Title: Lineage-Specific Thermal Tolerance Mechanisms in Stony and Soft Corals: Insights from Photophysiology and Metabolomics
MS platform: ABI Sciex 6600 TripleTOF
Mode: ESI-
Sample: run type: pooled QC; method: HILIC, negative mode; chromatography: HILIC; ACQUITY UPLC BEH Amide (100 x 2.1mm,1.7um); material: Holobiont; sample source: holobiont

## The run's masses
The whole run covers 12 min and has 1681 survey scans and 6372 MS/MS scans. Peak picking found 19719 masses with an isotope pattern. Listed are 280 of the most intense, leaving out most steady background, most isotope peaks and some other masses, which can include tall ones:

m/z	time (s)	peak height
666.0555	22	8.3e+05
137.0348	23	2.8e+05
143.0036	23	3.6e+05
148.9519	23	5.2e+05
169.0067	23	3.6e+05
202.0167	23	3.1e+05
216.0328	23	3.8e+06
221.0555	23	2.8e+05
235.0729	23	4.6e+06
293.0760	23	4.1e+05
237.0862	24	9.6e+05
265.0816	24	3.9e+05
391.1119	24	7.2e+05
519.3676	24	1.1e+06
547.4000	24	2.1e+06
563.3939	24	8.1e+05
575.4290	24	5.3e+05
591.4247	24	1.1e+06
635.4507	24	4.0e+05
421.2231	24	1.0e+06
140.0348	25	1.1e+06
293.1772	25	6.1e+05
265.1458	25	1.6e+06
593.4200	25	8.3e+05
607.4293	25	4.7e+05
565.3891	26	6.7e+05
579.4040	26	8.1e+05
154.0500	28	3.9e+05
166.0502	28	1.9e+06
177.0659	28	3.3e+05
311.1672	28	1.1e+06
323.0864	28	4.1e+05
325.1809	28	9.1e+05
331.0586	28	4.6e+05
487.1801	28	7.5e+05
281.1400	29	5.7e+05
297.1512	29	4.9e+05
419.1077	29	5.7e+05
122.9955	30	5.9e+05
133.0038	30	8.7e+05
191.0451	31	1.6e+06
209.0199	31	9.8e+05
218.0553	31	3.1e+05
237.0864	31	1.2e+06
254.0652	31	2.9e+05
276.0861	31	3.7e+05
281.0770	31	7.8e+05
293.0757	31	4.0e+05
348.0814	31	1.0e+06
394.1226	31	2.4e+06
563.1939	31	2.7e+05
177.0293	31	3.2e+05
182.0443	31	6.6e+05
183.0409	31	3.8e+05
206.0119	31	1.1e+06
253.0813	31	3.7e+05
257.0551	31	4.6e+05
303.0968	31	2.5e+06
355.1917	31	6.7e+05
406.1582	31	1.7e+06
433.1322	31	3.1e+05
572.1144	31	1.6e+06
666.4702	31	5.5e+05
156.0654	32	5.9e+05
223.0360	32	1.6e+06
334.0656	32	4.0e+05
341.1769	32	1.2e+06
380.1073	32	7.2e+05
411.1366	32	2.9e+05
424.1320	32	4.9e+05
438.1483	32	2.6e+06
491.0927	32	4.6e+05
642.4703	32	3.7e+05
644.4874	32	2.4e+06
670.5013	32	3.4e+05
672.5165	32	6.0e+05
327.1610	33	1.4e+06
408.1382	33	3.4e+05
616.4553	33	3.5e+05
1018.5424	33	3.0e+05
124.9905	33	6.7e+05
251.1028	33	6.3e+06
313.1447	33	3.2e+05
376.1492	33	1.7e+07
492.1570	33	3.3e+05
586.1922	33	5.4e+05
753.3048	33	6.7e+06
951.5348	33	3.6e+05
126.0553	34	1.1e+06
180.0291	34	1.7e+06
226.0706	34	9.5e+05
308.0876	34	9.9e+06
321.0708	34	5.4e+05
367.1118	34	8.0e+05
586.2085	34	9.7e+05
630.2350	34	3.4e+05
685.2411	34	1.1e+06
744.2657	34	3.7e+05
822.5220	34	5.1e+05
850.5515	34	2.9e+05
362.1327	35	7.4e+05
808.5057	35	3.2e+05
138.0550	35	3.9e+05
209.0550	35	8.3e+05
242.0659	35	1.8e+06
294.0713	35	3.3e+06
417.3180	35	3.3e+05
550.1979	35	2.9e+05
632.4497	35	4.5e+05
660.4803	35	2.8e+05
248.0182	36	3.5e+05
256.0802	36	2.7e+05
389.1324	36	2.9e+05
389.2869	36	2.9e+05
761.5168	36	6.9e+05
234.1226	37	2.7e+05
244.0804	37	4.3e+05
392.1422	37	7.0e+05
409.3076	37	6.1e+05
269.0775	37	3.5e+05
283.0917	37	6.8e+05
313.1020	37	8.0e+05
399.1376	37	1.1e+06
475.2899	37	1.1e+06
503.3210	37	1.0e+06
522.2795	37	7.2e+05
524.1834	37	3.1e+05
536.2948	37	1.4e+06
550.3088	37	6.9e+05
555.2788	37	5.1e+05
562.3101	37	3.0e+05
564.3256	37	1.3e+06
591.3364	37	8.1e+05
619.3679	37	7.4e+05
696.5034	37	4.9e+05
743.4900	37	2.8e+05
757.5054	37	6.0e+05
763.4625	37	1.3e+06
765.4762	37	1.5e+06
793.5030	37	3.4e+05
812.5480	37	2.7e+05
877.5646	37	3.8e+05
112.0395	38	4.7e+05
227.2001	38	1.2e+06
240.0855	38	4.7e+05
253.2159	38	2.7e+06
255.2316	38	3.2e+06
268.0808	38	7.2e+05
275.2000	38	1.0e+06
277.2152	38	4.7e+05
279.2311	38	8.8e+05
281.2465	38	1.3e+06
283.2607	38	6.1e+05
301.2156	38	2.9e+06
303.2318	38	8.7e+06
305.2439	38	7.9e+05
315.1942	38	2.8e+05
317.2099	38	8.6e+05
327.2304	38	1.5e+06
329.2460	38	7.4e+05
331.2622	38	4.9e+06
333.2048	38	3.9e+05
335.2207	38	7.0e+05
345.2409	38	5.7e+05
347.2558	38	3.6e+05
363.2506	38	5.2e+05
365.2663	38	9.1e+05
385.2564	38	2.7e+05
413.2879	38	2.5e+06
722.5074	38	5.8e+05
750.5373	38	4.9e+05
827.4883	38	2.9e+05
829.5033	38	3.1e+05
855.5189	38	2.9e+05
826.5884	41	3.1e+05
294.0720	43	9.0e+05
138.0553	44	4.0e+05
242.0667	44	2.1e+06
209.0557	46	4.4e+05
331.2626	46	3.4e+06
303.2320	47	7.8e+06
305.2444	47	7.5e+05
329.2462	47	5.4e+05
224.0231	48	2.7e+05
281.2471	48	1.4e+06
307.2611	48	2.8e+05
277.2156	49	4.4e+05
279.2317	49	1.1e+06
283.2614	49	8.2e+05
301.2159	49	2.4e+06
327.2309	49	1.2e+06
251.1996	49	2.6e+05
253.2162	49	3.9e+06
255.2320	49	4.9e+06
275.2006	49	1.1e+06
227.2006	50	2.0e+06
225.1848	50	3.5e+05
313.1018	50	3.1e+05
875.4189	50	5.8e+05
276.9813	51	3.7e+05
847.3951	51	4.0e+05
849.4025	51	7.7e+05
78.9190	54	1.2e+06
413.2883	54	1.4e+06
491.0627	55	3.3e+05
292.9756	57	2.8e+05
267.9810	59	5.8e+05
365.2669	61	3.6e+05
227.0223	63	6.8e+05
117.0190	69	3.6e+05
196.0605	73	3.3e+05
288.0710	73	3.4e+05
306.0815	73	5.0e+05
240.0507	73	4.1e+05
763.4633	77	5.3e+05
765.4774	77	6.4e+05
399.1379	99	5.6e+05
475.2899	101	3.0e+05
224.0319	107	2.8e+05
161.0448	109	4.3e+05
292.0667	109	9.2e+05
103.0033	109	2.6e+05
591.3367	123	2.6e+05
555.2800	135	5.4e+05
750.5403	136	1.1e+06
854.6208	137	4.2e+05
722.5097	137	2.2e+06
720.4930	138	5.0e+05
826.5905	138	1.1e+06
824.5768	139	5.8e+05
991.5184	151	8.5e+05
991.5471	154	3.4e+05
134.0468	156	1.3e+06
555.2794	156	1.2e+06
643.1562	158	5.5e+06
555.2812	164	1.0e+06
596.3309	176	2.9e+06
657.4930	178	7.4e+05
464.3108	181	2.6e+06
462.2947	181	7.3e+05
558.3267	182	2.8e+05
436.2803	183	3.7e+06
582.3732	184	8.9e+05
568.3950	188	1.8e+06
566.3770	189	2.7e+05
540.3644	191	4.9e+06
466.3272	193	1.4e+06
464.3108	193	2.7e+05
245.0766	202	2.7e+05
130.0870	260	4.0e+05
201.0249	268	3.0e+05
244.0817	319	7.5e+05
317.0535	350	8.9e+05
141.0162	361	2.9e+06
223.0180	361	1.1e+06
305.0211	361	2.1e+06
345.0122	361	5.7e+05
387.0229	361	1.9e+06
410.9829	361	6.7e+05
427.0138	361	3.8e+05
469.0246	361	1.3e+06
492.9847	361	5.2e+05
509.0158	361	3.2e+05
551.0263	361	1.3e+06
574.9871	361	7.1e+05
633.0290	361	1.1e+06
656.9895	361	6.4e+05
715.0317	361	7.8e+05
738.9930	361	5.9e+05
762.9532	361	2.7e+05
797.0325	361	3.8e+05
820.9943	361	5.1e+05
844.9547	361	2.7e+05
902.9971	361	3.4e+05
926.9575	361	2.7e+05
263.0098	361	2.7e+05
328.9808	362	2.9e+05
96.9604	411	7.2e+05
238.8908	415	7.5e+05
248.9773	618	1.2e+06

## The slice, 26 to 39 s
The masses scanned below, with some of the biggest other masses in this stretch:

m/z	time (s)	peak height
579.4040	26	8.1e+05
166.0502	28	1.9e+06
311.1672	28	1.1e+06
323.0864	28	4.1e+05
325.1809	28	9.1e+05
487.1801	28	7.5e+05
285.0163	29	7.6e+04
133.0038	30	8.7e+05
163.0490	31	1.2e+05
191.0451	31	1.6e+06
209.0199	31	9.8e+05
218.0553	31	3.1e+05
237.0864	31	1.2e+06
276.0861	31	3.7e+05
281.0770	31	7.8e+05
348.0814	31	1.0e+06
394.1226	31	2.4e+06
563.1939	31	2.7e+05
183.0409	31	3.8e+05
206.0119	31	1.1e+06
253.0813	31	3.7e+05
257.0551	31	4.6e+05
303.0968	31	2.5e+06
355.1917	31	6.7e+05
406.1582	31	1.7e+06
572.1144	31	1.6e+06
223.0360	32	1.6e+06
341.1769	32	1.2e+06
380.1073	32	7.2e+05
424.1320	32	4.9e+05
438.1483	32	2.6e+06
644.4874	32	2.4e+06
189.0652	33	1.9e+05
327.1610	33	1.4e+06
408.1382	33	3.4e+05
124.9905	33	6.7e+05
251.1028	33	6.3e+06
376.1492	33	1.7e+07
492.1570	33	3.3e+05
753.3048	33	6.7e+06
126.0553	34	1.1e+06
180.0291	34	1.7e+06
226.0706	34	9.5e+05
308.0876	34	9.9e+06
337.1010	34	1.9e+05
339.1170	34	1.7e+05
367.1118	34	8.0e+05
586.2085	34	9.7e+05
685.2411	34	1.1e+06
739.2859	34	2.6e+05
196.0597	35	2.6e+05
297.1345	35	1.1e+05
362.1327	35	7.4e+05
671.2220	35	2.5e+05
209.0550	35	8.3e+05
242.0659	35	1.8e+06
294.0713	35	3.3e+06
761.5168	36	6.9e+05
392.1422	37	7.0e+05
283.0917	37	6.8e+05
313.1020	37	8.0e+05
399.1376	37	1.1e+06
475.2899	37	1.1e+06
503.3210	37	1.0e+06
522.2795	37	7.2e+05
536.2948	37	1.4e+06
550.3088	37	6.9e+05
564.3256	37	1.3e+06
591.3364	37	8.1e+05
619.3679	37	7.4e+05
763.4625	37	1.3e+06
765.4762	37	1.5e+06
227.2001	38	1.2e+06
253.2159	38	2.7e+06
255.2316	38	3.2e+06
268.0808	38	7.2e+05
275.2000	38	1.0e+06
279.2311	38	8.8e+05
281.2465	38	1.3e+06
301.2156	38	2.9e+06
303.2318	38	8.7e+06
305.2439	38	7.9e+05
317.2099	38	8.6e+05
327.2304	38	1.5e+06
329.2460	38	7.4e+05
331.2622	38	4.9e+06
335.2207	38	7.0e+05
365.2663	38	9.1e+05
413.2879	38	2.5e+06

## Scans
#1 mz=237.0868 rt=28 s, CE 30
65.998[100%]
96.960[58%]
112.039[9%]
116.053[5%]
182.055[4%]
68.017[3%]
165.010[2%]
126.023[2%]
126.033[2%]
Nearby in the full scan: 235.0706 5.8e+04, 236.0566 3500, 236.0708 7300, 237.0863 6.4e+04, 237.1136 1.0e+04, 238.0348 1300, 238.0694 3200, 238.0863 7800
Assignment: C11H13N2O4-; most likely C11H14N2O4 as [M-H]-. No structure assigned. This scan alone may not settle the call. Estimated probability 0.91.
Assigned peaks: 112.039 = C5H6NO2- loss of C6H7NO2; 65.998 = C3NO- loss of C8H13NO3

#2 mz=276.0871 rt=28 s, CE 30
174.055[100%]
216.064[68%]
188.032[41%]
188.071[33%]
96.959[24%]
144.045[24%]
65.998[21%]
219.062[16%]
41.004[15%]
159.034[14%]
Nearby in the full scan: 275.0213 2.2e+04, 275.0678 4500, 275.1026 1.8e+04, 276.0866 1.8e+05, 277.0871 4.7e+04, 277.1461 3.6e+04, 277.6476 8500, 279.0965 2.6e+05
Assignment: Best ion formula, uncertain: C14H14NO5-. Estimated probability 0.67.
Assigned peaks: 216.064 = C12H10NO3- loss of C2H4O2; 188.071 = C11H10NO2- loss of C3H4O3; 174.055 = C10H8NO2- loss of C4H6O3; 144.045 = C9H6NO- loss of C5H8O4; 65.998 = C3NO-; 41.004 = C2HO-

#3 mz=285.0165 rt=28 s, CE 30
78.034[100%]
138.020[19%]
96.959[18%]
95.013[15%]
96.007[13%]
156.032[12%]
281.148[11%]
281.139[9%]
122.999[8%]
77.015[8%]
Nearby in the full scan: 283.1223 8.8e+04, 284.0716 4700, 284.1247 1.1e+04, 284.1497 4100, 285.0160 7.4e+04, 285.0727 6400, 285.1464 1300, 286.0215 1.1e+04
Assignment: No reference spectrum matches. Candidate ion formulas, none certain: C10H9N2O6S- 0.24.

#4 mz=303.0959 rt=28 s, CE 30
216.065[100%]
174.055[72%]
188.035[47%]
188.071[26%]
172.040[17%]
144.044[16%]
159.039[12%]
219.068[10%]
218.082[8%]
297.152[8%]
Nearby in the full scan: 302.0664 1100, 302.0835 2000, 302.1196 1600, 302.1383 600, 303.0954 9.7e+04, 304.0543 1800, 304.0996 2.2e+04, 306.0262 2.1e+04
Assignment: C15H15N2O5-; most likely C15H16N2O5 as [M-H]-. No structure assigned. Estimated probability 0.86.
Assigned peaks: 218.082 = C12H12NO3- loss of C3H3NO2; 216.065 = C12H10NO3- loss of C3H5NO2; 188.071 = C11H10NO2- loss of C4H5NO3; 188.035 = C10H6NO3- loss of C5H9NO2; 174.055 = C10H8NO2- loss of C5H7NO3; 172.040 = C10H6NO2- loss of C5H9NO3; 159.039 = C5H7N2O4- loss of C10H8O; 144.044 = C9H6NO- loss of C6H9NO4

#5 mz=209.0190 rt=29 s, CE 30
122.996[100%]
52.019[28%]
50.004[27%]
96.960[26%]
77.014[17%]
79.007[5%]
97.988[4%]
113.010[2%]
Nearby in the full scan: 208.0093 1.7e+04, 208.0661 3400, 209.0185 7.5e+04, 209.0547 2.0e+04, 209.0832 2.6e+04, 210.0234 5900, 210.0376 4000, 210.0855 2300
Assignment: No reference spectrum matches. Candidate ion formulas, none certain: C8H5N2O5- 0.82. Top candidate: [M-H]- of C8H6N2O5. Assuming C8H5N2O5-: fragment formulas: 97.988 C3NO3-, 77.014 C4HN2-, 52.019 C3H2N-, 50.004 C3N-.

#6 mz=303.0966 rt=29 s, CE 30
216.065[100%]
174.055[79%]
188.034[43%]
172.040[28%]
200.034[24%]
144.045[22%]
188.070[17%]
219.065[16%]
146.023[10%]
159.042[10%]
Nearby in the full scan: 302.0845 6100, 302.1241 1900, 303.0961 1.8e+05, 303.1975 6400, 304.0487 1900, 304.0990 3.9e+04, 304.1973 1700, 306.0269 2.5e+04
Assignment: C15H15N2O5-; most likely C15H16N2O5 as [M-H]-. No structure assigned. Estimated probability 0.85.
Assigned peaks: 219.065 = C12H11O4- loss of C3H4N2O; 216.065 = C12H10NO3- loss of C3H5NO2; 200.034 = C11H6NO3- loss of C4H9NO2; 188.070 = C11H10NO2- loss of C4H5NO3; 188.034 = C10H6NO3- loss of C5H9NO2; 174.055 = C10H8NO2- loss of C5H7NO3; 172.040 = C10H6NO2- loss of C5H9NO3; 159.042 = C5H7N2O4- loss of C10H8O; 144.045 = C9H6NO- loss of C6H9NO4

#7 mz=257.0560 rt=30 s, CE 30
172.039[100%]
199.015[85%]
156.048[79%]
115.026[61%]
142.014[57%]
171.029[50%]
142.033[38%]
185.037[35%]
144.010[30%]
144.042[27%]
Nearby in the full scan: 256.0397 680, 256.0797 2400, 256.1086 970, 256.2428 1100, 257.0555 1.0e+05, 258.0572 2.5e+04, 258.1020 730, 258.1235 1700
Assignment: C13H9N2O4-; most likely C13H10N2O4 as [M-H]-. No structure assigned.

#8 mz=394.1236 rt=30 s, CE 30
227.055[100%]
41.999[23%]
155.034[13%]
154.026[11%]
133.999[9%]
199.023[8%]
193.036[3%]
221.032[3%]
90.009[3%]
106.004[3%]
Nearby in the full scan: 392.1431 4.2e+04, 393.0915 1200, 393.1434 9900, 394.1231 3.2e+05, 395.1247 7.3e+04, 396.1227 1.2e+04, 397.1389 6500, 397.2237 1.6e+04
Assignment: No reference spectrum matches. Candidate ion formulas, none certain: C17H20N3O8- 0.59. Top candidate: [M-H]- of C17H21N3O8. Assuming C17H20N3O8-: fragment formulas: 227.055 C10H11O6-, 199.023 C8H7O6-, 155.034 C7H7O4-, 154.026 C5H4N3O3-, 41.999 CNO-.

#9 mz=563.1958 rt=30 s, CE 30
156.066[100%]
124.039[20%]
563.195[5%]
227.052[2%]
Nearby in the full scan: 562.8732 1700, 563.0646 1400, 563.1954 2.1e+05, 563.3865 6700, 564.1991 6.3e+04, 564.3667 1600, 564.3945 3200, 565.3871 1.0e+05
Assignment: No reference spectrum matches. Candidate ion formulas, none certain: C18H36N4O14P- 0.16.

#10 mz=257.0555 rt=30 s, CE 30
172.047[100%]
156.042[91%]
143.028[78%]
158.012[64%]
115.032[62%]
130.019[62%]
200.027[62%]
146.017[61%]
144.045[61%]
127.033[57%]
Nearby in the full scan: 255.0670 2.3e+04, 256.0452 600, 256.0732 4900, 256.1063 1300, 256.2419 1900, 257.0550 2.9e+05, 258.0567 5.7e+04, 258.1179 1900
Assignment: Best ion formula, uncertain: C13H9N2O4-. This scan alone may not settle the call.

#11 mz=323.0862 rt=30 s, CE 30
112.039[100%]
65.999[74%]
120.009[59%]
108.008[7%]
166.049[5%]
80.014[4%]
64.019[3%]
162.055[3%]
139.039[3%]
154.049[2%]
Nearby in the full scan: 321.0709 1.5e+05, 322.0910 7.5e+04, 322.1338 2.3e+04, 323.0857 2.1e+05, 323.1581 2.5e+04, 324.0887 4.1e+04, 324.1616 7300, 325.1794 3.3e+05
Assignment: Best ion formula, uncertain: C14H15N2O7-. Estimated probability 0.67.
Assigned peaks: 112.039 = C5H6NO2-; 80.014 = C4H2NO-; 65.999 = C3NO-

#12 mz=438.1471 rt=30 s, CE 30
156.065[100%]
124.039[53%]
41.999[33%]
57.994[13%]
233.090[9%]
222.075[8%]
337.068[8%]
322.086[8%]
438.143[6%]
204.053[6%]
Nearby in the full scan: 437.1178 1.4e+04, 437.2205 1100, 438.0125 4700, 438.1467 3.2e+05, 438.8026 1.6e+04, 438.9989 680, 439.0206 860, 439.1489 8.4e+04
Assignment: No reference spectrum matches. Candidate ion formulas, none certain: C23H24N3O4S- 0.24.

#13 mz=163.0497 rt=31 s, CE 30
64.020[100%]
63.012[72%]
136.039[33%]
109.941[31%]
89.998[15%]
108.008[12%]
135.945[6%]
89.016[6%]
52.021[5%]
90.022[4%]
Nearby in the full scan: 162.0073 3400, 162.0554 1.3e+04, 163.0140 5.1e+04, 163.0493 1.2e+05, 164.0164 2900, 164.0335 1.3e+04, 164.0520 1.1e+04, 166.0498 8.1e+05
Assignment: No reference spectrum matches. Candidate ion formulas, none certain: C8H7N2O2- 0.89; C6H6F3N2- 0.10. Top candidate: [M-H]- of C8H8N2O2. Assuming C8H7N2O2-: assigned product ions: 136.039 C7H6NO2-, 64.020 C4H2N-, 52.021 C3H2N-. Neutral losses: HCN to 136.039.

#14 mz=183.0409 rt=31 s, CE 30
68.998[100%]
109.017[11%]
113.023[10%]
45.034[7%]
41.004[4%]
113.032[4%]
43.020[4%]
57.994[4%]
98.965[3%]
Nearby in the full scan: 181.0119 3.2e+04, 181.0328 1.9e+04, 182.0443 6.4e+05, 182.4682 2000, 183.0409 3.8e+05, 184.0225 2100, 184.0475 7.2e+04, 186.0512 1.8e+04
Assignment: Best ion formula, uncertain: C7H7N2O4-. Another ion of the same compound would help confirm this. Estimated probability 0.78.
Assigned peaks: 113.023 = C5H5O3- loss of C2H2N2O; 68.998 = C3HO2- loss of C4H6N2O2

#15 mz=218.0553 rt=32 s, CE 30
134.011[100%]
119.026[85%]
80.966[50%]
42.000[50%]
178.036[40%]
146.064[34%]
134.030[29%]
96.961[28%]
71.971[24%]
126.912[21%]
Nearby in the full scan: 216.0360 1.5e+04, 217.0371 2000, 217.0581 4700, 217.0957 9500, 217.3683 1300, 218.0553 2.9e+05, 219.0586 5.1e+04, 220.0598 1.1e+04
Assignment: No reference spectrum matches. No formula scored well.

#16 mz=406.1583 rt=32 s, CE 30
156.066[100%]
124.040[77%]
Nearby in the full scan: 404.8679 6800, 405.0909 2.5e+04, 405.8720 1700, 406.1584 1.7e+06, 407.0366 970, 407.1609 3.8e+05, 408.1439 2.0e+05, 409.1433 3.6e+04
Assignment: Best ion formula, uncertain: C19H24N3O7-. Estimated probability 0.54.
Assigned peaks: 156.066 = C7H10NO3-; 124.040 = C6H6NO2-

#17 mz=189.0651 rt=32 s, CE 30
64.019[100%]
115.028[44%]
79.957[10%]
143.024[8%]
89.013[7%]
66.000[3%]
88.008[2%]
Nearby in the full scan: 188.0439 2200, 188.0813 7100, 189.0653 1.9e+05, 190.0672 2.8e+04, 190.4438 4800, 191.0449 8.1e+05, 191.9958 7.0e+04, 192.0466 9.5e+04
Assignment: Best ion formula, uncertain: C10H9N2O2-. Estimated probability 0.78.
Assigned peaks: 64.019 = C4H2N- loss of C6H7NO2

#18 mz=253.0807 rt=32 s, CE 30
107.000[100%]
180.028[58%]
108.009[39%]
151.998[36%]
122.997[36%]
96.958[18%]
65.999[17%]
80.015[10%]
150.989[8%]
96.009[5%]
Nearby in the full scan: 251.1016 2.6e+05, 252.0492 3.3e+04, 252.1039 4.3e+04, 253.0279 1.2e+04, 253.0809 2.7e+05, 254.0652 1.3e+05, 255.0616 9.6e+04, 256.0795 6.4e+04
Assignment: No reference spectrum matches. Candidate ion formulas, none certain: C11H13N2O5- 0.39. Fragments with one fitting formula: 80.015 C4H2NO-.

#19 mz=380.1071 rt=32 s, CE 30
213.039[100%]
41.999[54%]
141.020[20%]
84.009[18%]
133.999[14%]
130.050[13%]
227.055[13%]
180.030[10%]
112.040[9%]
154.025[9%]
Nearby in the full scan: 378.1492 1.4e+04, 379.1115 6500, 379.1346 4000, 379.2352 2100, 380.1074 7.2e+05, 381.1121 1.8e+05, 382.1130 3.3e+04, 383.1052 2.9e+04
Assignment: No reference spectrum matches. Candidate ion formulas, none certain: C19H17F3NO4- 0.21; C16H18N3O8- 0.09. Fragments with one fitting formula: 84.009 C3H2NO2-.

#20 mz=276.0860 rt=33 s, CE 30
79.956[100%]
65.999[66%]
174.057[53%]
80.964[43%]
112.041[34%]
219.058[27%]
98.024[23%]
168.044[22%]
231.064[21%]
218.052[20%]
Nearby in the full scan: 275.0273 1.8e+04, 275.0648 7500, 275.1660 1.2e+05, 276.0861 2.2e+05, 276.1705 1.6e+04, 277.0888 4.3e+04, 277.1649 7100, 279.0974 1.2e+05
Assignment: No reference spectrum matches. No formula scored well. Neutral losses: CH3NO to 231.064. Fragments with one fitting formula: 112.041 C5H6NO2-.

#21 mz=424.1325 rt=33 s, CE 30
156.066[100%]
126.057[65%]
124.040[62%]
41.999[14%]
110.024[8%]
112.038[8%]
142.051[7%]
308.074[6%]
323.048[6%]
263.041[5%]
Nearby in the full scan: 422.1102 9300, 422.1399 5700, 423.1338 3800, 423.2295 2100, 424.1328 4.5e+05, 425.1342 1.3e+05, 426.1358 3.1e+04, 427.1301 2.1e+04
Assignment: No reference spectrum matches. Candidate ion formulas, none certain: C22H22N3O4S- 0.31.

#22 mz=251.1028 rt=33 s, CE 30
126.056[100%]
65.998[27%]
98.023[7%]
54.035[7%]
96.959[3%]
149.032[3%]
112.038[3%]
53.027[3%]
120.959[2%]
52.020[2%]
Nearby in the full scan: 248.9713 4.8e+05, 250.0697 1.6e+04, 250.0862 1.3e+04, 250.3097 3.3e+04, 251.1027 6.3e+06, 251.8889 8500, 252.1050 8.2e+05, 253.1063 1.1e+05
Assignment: Best ion formula, uncertain: C12H15N2O4-. Estimated probability 0.51.
Assigned peaks: 126.056 = C6H8NO2- loss of C6H7NO2; 98.023 = C4H4NO2- loss of C8H11NO2; 65.998 = C3NO- loss of C9H15NO3; 54.035 = C3H4N- loss of C9H11NO4

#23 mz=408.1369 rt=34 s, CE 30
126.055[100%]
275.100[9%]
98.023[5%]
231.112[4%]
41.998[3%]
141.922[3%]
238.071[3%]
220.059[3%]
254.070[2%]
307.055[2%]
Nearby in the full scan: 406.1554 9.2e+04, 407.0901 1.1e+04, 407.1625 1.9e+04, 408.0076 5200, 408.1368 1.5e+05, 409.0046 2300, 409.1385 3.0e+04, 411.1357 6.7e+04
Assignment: Best ion formula, uncertain: C18H22N3O8-. Estimated probability 0.80.
Assigned peaks: 126.055 = C6H8NO2-; 98.023 = C4H4NO2-

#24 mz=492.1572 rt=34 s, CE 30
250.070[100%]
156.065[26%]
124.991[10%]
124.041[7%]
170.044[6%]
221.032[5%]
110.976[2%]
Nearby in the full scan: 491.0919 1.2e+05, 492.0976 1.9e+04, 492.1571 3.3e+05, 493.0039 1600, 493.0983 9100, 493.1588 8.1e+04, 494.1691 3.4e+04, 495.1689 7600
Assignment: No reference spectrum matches. Candidate ion formulas, none certain: C20H32NO9P2- 0.22.

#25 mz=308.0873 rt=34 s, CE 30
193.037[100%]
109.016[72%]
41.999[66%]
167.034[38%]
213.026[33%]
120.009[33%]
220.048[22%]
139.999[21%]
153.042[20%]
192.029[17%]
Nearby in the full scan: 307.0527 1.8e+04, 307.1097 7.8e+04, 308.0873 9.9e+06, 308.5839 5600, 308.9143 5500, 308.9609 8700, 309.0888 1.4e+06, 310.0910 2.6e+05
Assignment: C13H14N3O6-; most likely C13H15N3O6 as [M-H]-. No structure assigned. This scan alone may not settle the call. Estimated probability 0.85.
Assigned peaks: 192.029 = C9H6NO4- loss of C4H8N2O2; 167.034 = C8H7O4- loss of C5H7N3O2; 41.999 = CNO-

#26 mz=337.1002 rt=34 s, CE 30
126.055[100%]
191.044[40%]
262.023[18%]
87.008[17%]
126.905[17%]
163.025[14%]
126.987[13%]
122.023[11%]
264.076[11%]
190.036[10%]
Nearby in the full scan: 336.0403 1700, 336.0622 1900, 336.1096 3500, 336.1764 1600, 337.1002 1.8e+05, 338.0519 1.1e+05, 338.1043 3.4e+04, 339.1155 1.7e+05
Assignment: Best ion formula, uncertain: C15H17N2O7-. Estimated probability 0.65.
Assigned peaks: 190.036 = C6H8NO6- loss of C9H9NO; 163.025 = C5H7O6- loss of C10H10N2O; 126.055 = C6H8NO2-; 122.023 = C6H4NO2-; 87.008 = C3H3O3-

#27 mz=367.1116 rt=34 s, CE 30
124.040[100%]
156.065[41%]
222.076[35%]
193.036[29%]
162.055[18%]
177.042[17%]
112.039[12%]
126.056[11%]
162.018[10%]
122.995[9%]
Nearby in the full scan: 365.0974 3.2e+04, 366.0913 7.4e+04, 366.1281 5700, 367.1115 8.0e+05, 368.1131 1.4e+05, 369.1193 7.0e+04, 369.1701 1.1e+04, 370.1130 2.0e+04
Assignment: Likely metal adduct ion. Estimated probability 0.52.

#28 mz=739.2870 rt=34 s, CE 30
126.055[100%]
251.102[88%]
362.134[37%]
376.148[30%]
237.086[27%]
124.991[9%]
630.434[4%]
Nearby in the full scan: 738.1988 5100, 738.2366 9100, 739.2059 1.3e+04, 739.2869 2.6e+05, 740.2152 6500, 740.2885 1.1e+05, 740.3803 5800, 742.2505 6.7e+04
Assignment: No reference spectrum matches. Candidate ion formulas, none certain: C40H44N4O8P- 0.09.

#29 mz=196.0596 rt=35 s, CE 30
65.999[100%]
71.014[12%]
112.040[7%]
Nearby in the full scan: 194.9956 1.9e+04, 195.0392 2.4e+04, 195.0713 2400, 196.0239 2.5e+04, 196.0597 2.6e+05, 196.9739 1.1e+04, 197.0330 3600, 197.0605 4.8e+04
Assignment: Best ion formula, uncertain: C9H10NO4-. Another ion of the same compound would help confirm this. Estimated probability 0.87.
Assigned peaks: 112.040 = C5H6NO2- loss of C4H4O2; 71.014 = C3H3O2- loss of C6H7NO2; 65.999 = C3NO- loss of C6H10O3

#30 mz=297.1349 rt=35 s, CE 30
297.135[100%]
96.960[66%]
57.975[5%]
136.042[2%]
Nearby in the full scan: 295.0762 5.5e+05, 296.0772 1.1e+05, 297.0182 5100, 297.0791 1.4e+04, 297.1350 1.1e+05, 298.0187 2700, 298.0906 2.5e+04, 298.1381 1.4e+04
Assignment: C12H25O6S-; most likely C12H26O6S as [M-H]-. No structure assigned. This scan alone may not settle the call. Estimated probability 0.85.
Assigned peaks: 297.135 = C12H25O6S- precursor; 96.960 = HO4S-

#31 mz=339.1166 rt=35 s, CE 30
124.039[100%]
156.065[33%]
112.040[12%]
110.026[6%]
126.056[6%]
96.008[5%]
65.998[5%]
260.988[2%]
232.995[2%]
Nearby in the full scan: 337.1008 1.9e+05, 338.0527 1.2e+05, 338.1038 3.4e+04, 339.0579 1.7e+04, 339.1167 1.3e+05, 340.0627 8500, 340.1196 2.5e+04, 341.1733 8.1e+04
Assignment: Best ion formula, uncertain: C15H19N2O7-. Estimated probability 0.51.
Assigned peaks: 156.065 = C7H10NO3- loss of C8H9NO4; 126.056 = C6H8NO2-; 124.039 = C6H6NO2-; 112.040 = C5H6NO2-; 110.026 = C5H4NO2-; 96.008 = C4H2NO2-; 65.998 = C3NO-

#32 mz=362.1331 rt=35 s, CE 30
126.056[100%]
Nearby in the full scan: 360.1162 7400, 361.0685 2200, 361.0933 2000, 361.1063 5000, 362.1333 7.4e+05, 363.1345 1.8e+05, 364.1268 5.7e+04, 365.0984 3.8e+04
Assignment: Best ion formula, uncertain: C17H20N3O6-. Another ion of the same compound would help confirm this. Estimated probability 0.76.
Assigned peaks: 126.056 = C6H8NO2-

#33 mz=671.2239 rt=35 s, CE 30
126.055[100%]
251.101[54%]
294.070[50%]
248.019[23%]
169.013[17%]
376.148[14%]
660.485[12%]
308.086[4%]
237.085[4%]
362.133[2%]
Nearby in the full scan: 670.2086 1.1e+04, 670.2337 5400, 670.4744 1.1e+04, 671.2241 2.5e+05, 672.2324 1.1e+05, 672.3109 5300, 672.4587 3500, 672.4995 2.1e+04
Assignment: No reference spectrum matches. Candidate ion formulas, none certain: C24H39N4O18- 0.25.

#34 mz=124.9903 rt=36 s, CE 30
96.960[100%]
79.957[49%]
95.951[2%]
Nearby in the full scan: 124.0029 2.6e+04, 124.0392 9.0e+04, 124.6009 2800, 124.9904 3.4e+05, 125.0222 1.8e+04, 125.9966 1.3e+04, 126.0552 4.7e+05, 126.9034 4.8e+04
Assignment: Likely Ethyl sulfate, CCOS(=O)(=O)O (C2H6O4S, [M-H]-). Estimated probability 0.80.
Candidates for C2H6O4S [M-H]-, with the chance of each: Ethyl sulfate, CCOS(=O)(=O)O 80%; something else 20%
Assigned peaks: 96.960 = HO4S- hydrogen sulfate

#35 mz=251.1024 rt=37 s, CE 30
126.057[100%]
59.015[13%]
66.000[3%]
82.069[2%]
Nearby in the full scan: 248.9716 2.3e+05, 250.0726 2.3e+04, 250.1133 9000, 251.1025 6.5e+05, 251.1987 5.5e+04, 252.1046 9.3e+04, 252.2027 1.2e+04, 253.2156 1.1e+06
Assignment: Best ion formula, uncertain: C12H15N2O4-. Estimated probability 0.51.
Assigned peaks: 126.057 = C6H8NO2- loss of C6H7NO2; 59.015 = C2H3O2- loss of C10H12N2O2

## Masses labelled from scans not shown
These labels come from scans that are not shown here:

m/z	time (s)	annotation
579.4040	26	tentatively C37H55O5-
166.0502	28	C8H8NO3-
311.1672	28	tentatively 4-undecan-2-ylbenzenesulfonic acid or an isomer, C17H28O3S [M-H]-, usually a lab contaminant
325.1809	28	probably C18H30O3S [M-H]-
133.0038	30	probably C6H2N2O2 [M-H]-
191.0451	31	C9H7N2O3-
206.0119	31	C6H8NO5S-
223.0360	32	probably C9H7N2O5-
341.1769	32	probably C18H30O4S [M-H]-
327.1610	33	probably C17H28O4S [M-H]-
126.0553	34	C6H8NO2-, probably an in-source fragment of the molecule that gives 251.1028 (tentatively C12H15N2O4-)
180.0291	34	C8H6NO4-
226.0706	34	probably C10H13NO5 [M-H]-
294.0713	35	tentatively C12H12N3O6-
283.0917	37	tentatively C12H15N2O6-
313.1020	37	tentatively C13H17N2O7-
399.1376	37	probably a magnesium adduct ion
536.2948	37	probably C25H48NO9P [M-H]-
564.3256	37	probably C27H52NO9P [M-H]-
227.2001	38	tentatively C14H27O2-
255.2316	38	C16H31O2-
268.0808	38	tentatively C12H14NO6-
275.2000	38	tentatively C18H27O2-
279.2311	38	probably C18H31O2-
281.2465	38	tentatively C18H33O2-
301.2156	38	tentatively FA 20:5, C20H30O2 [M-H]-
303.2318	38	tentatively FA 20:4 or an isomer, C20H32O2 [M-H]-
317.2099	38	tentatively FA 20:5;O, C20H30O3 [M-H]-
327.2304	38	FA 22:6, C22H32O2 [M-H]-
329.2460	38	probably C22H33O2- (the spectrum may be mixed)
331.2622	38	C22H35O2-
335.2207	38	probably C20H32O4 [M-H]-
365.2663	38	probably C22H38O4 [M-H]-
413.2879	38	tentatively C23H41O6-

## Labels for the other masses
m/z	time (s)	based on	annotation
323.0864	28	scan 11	tentatively C14H15N2O7-
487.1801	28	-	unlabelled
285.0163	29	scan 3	unlabelled
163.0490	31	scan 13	unlabelled
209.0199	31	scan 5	unlabelled
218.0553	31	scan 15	unlabelled
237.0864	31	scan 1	probably C11H14N2O4 [M-H]-
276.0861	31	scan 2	tentatively C14H14NO5-
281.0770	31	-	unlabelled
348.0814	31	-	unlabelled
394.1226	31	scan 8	unlabelled
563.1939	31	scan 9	unlabelled
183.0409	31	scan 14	tentatively C7H7N2O4-
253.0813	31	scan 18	unlabelled
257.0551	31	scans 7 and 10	probably C13H10N2O4 [M-H]-
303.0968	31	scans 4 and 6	probably C15H16N2O5 [M-H]-
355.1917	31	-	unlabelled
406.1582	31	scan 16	tentatively C19H24N3O7-
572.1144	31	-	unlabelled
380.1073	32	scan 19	unlabelled
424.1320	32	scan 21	unlabelled
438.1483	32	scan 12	unlabelled
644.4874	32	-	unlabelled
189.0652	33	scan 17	tentatively C10H9N2O2-
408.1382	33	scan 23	tentatively C18H22N3O8-
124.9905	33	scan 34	likely Ethyl sulfate, C2H6O4S [M-H]-
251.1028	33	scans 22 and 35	tentatively C12H15N2O4-
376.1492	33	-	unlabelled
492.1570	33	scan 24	unlabelled
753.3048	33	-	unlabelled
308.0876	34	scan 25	probably C13H15N3O6 [M-H]-
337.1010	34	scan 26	tentatively C15H17N2O7-
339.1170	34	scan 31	tentatively C15H19N2O7-
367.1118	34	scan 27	probably a metal adduct ion
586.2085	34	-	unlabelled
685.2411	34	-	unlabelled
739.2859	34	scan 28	unlabelled
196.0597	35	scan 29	tentatively C9H10NO4-
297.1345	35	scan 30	probably C12H26O6S [M-H]-
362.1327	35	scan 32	tentatively C17H20N3O6-
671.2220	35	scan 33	unlabelled
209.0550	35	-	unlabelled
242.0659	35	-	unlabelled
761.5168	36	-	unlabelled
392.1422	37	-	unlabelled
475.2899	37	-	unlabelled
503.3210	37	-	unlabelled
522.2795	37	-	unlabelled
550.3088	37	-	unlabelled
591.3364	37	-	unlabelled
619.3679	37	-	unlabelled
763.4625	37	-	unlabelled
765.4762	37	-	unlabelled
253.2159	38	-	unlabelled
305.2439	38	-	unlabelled